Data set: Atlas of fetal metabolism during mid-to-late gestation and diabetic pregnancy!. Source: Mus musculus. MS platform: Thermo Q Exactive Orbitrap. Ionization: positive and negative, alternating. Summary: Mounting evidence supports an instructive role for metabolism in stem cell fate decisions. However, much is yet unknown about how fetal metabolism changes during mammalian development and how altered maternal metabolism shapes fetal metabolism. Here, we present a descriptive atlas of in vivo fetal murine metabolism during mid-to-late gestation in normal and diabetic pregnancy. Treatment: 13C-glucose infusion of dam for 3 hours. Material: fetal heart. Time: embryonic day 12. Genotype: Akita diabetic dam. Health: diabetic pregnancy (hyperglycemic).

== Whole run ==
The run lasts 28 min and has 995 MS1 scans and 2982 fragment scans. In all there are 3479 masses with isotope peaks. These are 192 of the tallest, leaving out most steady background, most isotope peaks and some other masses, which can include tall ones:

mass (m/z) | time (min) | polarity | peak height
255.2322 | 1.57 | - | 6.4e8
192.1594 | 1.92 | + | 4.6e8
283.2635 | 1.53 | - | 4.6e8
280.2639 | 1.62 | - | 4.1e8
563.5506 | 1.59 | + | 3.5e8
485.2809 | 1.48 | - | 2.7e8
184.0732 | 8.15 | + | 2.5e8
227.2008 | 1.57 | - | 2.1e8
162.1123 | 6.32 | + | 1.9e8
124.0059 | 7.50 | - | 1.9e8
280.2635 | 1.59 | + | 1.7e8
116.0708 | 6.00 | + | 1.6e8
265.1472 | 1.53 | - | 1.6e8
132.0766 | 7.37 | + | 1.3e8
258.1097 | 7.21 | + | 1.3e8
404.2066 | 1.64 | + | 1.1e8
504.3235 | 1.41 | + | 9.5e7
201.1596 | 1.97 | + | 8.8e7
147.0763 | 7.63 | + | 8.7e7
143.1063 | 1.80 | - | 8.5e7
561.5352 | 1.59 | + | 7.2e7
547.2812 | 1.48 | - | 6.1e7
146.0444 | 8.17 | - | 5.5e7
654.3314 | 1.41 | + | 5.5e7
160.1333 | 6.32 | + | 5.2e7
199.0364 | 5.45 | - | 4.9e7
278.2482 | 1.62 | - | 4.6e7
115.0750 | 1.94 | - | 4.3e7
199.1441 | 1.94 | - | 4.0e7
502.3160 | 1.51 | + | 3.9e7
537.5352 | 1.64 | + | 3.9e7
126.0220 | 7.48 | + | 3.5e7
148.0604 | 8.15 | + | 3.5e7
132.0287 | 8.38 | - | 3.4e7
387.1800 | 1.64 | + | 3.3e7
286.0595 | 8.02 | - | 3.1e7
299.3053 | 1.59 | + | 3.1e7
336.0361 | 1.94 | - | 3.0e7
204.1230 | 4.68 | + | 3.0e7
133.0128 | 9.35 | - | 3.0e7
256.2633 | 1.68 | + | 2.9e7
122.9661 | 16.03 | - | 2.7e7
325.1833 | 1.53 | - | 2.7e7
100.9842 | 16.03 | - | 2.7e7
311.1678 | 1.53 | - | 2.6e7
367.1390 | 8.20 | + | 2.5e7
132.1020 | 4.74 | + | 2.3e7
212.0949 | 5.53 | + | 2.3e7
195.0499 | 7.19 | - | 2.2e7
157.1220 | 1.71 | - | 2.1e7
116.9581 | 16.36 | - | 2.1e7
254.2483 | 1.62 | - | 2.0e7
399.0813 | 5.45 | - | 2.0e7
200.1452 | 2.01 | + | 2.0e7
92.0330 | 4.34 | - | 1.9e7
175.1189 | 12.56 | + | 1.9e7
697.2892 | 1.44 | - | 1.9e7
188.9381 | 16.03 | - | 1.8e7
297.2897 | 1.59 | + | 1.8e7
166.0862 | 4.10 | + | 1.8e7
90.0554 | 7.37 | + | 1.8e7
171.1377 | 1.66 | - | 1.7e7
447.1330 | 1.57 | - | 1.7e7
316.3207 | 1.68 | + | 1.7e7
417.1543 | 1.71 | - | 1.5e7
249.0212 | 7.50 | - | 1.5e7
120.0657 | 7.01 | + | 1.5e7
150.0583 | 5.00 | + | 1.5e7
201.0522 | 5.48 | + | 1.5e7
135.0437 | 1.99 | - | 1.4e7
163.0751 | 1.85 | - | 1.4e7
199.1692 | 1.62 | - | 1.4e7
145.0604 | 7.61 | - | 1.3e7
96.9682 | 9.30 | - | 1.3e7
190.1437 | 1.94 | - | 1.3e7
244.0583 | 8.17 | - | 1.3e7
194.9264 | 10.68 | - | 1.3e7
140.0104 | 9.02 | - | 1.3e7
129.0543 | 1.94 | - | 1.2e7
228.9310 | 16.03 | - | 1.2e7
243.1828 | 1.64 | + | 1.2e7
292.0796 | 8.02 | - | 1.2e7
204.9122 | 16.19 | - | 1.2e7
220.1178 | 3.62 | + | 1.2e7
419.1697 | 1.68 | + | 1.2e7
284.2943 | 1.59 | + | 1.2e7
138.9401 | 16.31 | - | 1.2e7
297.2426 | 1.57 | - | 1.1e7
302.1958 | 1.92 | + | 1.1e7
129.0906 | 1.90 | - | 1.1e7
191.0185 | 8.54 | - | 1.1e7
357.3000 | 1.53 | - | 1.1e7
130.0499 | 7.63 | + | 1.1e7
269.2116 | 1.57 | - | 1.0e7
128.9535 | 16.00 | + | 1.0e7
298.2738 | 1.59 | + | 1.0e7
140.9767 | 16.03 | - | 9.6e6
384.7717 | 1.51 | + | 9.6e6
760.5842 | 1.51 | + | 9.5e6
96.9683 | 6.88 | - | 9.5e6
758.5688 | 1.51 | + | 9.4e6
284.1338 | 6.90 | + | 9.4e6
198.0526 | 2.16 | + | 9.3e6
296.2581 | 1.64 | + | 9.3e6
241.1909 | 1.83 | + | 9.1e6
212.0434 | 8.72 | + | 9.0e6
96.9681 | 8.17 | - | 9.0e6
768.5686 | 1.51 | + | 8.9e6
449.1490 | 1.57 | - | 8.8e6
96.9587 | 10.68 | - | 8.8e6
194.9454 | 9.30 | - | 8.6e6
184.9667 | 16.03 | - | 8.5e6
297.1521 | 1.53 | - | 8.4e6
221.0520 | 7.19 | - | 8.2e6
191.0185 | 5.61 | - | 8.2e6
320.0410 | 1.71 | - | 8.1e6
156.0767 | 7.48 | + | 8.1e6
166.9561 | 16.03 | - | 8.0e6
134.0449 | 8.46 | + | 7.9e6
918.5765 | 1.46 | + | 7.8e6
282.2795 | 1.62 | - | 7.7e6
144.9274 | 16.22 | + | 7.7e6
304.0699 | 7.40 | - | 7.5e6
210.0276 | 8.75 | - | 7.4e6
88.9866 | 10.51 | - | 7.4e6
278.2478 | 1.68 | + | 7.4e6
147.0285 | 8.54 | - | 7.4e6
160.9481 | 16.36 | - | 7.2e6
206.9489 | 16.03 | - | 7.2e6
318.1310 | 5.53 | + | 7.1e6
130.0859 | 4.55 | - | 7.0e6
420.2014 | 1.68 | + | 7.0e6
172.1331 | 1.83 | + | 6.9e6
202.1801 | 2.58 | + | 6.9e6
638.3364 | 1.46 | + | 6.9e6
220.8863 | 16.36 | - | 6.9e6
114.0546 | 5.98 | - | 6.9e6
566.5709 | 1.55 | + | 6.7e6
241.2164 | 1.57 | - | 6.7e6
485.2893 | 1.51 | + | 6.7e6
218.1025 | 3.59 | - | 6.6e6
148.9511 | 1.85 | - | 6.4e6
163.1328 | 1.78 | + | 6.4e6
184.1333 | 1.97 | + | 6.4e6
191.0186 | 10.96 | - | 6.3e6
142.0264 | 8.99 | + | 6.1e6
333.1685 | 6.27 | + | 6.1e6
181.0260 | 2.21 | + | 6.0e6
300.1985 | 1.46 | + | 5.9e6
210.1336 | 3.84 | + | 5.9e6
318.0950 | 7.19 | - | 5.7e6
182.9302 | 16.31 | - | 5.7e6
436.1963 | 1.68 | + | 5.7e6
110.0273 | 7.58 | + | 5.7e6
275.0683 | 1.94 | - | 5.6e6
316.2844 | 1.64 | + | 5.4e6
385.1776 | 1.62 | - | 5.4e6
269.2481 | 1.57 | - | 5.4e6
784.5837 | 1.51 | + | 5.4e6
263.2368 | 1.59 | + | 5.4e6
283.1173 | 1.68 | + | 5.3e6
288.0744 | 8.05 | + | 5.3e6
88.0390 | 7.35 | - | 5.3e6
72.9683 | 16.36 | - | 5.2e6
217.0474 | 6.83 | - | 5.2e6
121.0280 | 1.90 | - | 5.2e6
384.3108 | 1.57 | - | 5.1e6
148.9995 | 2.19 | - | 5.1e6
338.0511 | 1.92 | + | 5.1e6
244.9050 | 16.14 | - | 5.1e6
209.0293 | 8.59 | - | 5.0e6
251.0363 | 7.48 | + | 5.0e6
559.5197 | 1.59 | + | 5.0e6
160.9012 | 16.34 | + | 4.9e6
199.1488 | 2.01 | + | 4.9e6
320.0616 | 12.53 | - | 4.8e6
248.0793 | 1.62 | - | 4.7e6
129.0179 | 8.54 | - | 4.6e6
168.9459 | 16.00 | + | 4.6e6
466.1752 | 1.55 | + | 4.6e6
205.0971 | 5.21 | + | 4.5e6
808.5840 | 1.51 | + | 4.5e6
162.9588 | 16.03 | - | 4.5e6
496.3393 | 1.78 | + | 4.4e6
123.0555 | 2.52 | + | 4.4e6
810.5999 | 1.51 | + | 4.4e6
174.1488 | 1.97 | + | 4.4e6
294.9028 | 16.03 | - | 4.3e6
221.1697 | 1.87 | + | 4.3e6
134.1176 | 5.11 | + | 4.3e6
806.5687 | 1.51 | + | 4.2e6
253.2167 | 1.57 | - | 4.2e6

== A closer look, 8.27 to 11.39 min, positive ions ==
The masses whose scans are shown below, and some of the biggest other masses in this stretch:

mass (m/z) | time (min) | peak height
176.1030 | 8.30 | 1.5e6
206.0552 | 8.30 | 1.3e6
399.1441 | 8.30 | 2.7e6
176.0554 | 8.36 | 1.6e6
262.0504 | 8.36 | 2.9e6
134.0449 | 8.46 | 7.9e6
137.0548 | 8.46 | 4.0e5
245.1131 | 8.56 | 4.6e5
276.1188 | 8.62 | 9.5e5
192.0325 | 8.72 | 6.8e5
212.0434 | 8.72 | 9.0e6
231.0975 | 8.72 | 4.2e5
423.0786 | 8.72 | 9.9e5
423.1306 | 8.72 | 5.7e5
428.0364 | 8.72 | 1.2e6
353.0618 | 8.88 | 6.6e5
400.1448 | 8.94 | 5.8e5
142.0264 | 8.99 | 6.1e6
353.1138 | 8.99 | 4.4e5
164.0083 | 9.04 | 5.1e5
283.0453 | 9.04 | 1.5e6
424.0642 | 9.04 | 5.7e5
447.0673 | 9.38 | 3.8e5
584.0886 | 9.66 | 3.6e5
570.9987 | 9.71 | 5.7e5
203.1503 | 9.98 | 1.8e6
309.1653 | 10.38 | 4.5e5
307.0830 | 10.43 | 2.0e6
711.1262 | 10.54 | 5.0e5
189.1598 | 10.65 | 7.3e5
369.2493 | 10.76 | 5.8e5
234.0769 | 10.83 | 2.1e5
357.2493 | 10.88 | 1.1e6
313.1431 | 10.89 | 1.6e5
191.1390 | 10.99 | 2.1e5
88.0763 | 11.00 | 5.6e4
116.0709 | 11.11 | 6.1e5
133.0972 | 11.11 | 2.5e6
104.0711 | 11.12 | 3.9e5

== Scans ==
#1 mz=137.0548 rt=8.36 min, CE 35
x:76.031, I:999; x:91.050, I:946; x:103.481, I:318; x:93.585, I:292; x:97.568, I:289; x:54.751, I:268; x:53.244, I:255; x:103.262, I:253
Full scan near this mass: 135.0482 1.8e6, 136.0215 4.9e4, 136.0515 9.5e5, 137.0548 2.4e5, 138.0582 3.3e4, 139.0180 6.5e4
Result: Best ion formula, uncertain: C5H11O2S+. What was isolated is the M+2 isotope of that ion.

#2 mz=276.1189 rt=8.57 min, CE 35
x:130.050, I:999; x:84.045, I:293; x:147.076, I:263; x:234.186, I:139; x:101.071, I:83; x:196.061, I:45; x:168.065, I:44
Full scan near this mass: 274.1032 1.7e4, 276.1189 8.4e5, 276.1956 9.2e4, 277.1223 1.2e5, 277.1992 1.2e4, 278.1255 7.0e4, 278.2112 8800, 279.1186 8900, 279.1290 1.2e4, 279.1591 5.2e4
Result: Ion formula C10H18N3O6+; adduct and structure open. Likely class: Carboxylic acids and derivatives.
Annotated peaks: 84.045 C4H6NO+ | 101.071 C4H9N2O+ | 130.050 C5H8NO3+ | 147.076 C5H11N2O3+ | 168.065 C8H10NO3+ | 196.061 C9H10NO4+

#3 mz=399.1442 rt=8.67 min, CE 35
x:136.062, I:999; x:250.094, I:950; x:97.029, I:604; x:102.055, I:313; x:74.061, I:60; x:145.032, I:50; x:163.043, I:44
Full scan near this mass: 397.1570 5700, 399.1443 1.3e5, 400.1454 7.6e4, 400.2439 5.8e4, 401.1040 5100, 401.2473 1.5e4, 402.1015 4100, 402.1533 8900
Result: Fragments with one fitting formula: 102.055 C4H8NO2+, 74.061 C3H8NO+. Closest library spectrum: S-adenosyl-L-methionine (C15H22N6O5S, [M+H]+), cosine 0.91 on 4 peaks; too weak to name it.

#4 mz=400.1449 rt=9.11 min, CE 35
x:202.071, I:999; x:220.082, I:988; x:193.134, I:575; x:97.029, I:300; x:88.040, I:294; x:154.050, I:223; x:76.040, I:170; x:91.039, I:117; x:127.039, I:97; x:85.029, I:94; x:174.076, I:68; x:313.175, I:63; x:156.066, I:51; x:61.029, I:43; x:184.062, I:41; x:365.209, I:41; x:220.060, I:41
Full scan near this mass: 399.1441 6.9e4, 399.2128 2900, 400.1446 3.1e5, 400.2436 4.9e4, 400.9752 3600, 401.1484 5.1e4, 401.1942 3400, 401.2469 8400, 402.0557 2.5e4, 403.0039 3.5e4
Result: Ion C14H26NO12+, likely [M+H]+ of C14H25NO12; structure open.
Annotated peaks: 61.029 C2H5O2+ | 76.040 C2H6NO2+ | 85.029 C4H5O2+ | 88.040 C3H6NO2+ | 91.039 C3H7O3+ | 97.029 C5H5O2+ | 127.039 C6H7O3+ | 154.050 C7H8NO3+ | 156.066 C7H10NO3+ | 174.076 C7H12NO4+ | 184.062 C8H10NO4+ | 202.071 C8H12NO5+ | 220.060 C11H10NO4+ | 220.082 C8H14NO6+
Possible structures for C14H25NO12 [M+H]+ (probability): O=C(O)CNCC1(O)OC(CO)C(OC2OC(CO)C(O)C(O)C2O)C1O, p=0.15 | other, p=0.85

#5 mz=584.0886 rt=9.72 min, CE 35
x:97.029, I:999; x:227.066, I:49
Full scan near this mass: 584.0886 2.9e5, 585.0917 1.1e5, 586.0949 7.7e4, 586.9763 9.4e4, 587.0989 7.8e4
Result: Ion formula C15H28N3O17P2+; adduct and structure open. Likely class: Pyrimidine nucleotides.
Annotated peaks: 97.029 C5H5O2+ | 227.066 C9H11N2O5+
Possible structures for C15H24N2O17P2 [M+NH4]+ (probability): O=CC(O)C(O)C(O)C(CO)OP(=O)(OCC1OC(n2ccc(=O)[nH]c2=O)C(O)C1O)OP(=O)(O)O, p=0.10 | Uridine diphosphate glucose, O=c1nc(O)ccn1C1OC(COP(=O)(O)OP(=O)(O)OC2OC(CO)C(O)C(O)C2O)C(O)C1O, p=0.08 | O=c1ccn(C2OC(COP(=O)(O)OP(=O)(O)OC3OC(C(O)CO)C(O)C3O)C(O)C2O)c(=O)[nH]1, p=0.08 | O=c1ccn(C2OC(COP(=O)(OC3OC(CO)C(O)C(O)C3O)OP(=O)(O)O)C(O)C2O)c(=O)[nH]1, p=0.05 | O=c1ccn(C2OC(COP(=O)(O)OP(=O)(O)OCC3(O)OC(CO)C(O)C3O)C(O)C2O)c(=O)[nH]1, p=0.04 | other, p=0.65

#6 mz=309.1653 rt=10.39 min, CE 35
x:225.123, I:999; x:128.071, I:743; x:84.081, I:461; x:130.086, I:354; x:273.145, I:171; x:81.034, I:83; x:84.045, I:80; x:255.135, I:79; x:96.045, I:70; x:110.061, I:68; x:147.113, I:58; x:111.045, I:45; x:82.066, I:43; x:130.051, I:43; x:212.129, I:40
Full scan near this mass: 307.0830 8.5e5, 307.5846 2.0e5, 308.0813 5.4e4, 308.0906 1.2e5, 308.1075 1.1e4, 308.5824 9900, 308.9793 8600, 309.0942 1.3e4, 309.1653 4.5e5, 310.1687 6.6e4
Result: Formula C12H24N2O7, ion [M+H]+. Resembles fructosyl-lysine (NC(CCCCNCC(=O)C(O)C(O)C(O)CO)C(=O)O) but not peak for peak; possibly an isomer. Compound class: Organic acids and derivatives > Carboxylic acids and derivatives.
Annotated peaks: 81.034 C5H5O+ | 82.066 C5H8N+ | 84.081 C5H10N+ | 96.045 C5H6NO+ | 110.061 C6H8NO+ | 111.045 C6H7O2+ | 128.071 C6H10NO2+ | 130.086 C6H12NO2+ | 147.113 C6H15N2O2+ | 212.129 C11H18NO3+ | 225.123 C11H17N2O3+ | 255.135 C12H19N2O4+ | 273.145 C12H21N2O5+

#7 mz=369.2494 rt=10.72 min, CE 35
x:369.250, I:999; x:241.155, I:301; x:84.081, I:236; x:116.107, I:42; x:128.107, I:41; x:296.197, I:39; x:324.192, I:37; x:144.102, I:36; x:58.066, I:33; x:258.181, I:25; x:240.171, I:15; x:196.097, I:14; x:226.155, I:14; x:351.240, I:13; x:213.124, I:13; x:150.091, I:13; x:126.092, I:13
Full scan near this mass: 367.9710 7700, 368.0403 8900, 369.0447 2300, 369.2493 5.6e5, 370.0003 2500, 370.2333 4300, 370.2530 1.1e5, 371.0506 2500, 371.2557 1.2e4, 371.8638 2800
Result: Best ion formula, uncertain: C18H33N4O4+.
Annotated peaks: 58.066 C3H8N+ | 84.081 C5H10N+ | 116.107 C6H14NO+ | 126.092 C7H12NO+ | 128.107 C7H14NO+ | 144.102 C7H14NO2+ | 150.091 C9H12NO+ | 196.097 C10H14NO3+ | 213.124 C10H17N2O3+ | 226.155 C11H20N3O2+ | 240.171 C12H22N3O2+ | 241.155 C12H21N2O3+ | 258.181 C12H24N3O3+ | 296.197 C15H26N3O3+ | 324.192 C16H26N3O4+ | 351.240 C18H31N4O3+ | 369.250 C18H33N4O4+ (precursor)

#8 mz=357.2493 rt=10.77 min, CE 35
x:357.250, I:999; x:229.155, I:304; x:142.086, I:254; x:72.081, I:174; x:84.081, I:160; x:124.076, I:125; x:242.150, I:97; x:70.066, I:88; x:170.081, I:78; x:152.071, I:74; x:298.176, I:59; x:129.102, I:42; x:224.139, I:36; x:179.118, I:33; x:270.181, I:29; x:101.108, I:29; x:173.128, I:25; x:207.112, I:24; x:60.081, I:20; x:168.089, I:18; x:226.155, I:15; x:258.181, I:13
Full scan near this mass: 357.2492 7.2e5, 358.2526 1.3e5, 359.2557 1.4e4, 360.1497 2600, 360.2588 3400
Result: Best ion formula, uncertain: C17H33N4O4+. This spectrum alone may not be enough to confirm it.
Annotated peaks: 60.081 C3H10N+ | 70.066 C4H8N+ | 72.081 C4H10N+ | 84.081 C5H10N+ | 101.108 C5H13N2+ | 124.076 C7H10NO+ | 129.102 C6H13N2O+ | 142.086 C7H12NO2+ | 152.071 C8H10NO2+ | 170.081 C8H12NO3+ | 173.128 C8H17N2O2+ | 179.118 C10H15N2O+ | 224.139 C11H18N3O2+ | 226.155 C11H20N3O2+ | 229.155 C11H21N2O3+ | 242.150 C11H20N3O3+ | 258.181 C12H24N3O3+ | 270.181 C13H24N3O3+ | 298.176 C14H24N3O4+ | 357.250 C17H33N4O4+ (precursor)

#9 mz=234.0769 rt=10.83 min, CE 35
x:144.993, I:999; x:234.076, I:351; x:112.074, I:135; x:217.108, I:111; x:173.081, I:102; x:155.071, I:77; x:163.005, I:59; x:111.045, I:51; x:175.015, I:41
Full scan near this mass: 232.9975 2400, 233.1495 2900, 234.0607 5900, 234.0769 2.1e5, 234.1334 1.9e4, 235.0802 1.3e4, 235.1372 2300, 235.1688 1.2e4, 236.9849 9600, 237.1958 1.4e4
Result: [M+Na]+ of C7H17NO4S; best candidate, uncertain: C[N+](C)(CCO)CCCS(=O)(=O)[O-]. Likely class: Organic sulfonic acids and derivatives.
Annotated peaks: 111.045 C6H7O2+ | 112.074 C4H11NNaO+ | 144.993 C3H6NaO3S+ | 163.005 C3H8NaO4S+ | 234.076 C7H17NNaO4S+ (precursor)
Possible structures for C7H17NO4S [M+Na]+ (probability): C[N+](C)(CCO)CCCS(=O)(=O)[O-], p=0.59 | other, p=0.41

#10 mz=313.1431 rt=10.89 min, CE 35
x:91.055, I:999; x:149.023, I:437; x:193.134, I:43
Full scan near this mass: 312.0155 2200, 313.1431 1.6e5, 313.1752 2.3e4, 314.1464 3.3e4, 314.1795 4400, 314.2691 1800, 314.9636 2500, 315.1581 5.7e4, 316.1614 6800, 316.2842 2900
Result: Likely Benzyl butyl phthalate, CCCCOC(=O)c1ccccc1C(=O)OCc1ccccc1 or a close isomer (C19H20O4, [M+H]+). Likely class: Benzene and substituted derivatives.
Annotated peaks: 91.055 C7H7+ | 149.023 C8H5O3+

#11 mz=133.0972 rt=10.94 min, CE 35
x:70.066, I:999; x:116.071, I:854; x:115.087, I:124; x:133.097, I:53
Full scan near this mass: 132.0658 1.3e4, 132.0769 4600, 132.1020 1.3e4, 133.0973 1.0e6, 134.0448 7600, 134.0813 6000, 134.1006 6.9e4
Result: [M+H]+ of C5H12N2O2, probably Ornithine, NCCCC(N)C(=O)O. Likely class: Carboxylic acids and derivatives.
Annotated peaks: 70.066 C4H8N+ | 115.087 C5H11N2O+ | 116.071 C5H10NO2+ | 133.097 C5H13N2O2+ (precursor)
Possible structures for C5H12N2O2 [M+H]+ (probability): Ornithine, NCCCC(N)C(=O)O, p=0.83 | other, p=0.17

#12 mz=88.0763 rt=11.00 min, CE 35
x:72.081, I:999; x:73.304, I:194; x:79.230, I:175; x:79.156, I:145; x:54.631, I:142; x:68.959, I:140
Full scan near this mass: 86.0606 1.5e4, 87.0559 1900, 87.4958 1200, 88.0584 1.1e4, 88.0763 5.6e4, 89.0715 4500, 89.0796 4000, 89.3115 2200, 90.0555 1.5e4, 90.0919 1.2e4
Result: Ion formula C4H10NO+; adduct and structure open. This scan alone may not settle the call.

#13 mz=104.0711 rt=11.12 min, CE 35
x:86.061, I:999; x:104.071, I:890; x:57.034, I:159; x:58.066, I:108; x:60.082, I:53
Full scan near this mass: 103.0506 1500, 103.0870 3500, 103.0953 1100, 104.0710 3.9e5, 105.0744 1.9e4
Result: [M+H]+ of C4H9NO2; best candidate, uncertain: 3-aminoisobutanoic acid, CC(CN)C(=O)O.
Annotated peaks: 57.034 C3H5O+ | 58.066 C3H8N+ | 60.082 C3H10N+ | 86.061 C4H8NO+ | 104.071 C4H10NO2+ (precursor)
Possible structures for C4H9NO2 [M+H]+ (probability): 3-aminoisobutanoic acid, CC(CN)C(=O)O, p=0.62 | other, p=0.38

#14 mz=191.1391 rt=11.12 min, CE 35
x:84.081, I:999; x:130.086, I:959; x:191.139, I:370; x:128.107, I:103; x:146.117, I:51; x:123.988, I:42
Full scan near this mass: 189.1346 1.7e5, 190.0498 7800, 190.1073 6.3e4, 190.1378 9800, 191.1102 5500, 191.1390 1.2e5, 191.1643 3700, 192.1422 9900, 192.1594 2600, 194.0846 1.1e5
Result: [M+H]+ of C8H18N2O3, probably 2-amino-6-(2-hydroxyethylamino)hexanoic acid, NC(CCCCNCCO)C(=O)O. Likely class: Carboxylic acids and derivatives.
Annotated peaks: 84.081 C5H10N+ | 128.107 C7H14NO+ | 130.086 C6H12NO2+ from *CCCCC(N)C(=O)O | 146.117 C7H16NO2+ | 191.139 C8H19N2O3+ (precursor)
Possible structures for C8H18N2O3 [M+H]+ (probability): 2-amino-6-(2-hydroxyethylamino)hexanoic acid, NC(CCCCNCCO)C(=O)O, p=0.74 | other, p=0.26

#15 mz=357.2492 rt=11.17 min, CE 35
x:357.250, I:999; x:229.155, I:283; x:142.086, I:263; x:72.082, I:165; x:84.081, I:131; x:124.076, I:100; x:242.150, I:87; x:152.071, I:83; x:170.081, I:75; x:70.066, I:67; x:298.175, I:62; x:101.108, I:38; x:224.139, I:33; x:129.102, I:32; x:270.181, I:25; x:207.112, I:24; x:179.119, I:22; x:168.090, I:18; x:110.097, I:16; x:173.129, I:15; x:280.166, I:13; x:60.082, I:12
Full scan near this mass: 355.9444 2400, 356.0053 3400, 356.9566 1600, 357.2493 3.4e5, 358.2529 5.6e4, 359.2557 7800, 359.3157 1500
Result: Best ion formula, uncertain: C17H33N4O4+. This spectrum alone may not be enough to confirm it.
Annotated peaks: 60.082 C3H10N+ | 70.066 C4H8N+ | 72.082 C4H10N+ | 84.081 C5H10N+ | 101.108 C5H13N2+ | 110.097 C7H12N+ | 124.076 C7H10NO+ | 129.102 C6H13N2O+ | 142.086 C7H12NO2+ | 152.071 C8H10NO2+ | 170.081 C8H12NO3+ | 173.129 C8H17N2O2+ | 179.119 C10H15N2O+ | 224.139 C11H18N3O2+ | 229.155 C11H21N2O3+ | 242.150 C11H20N3O3+ | 270.181 C13H24N3O3+ | 280.166 C14H22N3O3+ | 298.175 C14H24N3O4+ | 357.250 C17H33N4O4+ (precursor)

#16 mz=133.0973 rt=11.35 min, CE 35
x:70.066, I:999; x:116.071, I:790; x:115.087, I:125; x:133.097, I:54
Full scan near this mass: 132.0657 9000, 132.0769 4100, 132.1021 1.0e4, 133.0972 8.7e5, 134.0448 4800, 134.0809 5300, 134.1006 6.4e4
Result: [M+H]+ of C5H12N2O2, probably Ornithine, NCCCC(N)C(=O)O. Likely class: Carboxylic acids and derivatives.
Annotated peaks: 70.066 C4H8N+ | 115.087 C5H11N2O+ | 116.071 C5H10NO2+ | 133.097 C5H13N2O2+ (precursor)
Possible structures for C5H12N2O2 [M+H]+ (probability): Ornithine, NCCCC(N)C(=O)O, p=0.83 | other, p=0.17

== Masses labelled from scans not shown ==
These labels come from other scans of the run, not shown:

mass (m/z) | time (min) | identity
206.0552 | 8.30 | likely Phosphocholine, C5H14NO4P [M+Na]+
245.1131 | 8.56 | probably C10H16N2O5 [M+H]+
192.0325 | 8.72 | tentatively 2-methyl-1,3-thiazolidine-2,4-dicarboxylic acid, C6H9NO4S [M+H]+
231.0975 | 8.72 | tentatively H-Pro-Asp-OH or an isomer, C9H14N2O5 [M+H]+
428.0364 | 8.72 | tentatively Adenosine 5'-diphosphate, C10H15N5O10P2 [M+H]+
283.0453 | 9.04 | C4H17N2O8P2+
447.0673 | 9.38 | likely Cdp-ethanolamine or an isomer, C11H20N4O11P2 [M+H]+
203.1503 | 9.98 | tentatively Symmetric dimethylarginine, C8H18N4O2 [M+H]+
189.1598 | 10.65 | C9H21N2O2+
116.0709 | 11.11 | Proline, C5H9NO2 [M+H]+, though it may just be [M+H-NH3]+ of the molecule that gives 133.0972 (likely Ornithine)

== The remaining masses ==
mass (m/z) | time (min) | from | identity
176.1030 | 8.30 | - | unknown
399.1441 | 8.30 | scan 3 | unknown
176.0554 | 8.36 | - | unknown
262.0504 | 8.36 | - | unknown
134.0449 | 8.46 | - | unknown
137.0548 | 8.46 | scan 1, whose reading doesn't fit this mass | unknown
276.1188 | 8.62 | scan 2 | C10H18N3O6+
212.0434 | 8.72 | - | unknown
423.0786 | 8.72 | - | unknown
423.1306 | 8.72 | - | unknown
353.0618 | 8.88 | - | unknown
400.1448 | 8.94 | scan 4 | probably C14H25NO12 [M+H]+
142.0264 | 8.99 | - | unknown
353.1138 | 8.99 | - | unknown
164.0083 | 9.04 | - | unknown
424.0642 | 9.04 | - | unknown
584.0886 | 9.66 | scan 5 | C15H28N3O17P2+
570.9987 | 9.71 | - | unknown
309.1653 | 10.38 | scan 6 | tentatively fructosyl-lysine or an isomer, C12H24N2O7 [M+H]+
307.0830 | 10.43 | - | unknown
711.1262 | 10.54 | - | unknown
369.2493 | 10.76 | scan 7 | tentatively C18H33N4O4+
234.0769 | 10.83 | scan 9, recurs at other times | tentatively C[N+](C)(CCO)CCCS(=O)(=O)[O-], C7H17NO4S [M+Na]+, usually a lab contaminant (perhaps background, or a peak's tail)
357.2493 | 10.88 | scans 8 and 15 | tentatively C17H33N4O4+
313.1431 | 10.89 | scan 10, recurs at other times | likely Benzyl butyl phthalate or an isomer, C19H20O4 [M+H]+, usually a lab contaminant (perhaps background, or a peak's tail)
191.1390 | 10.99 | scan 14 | likely 2-amino-6-(2-hydroxyethylamino)hexanoic acid, C8H18N2O3 [M+H]+
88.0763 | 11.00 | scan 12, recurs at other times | probably C4H10NO+ (perhaps background, or a peak's tail)
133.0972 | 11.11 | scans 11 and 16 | likely Ornithine, C5H12N2O2 [M+H]+
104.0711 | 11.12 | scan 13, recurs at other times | tentatively 3-aminoisobutanoic acid, C4H9NO2 [M+H]+ (perhaps background, or a peak's tail)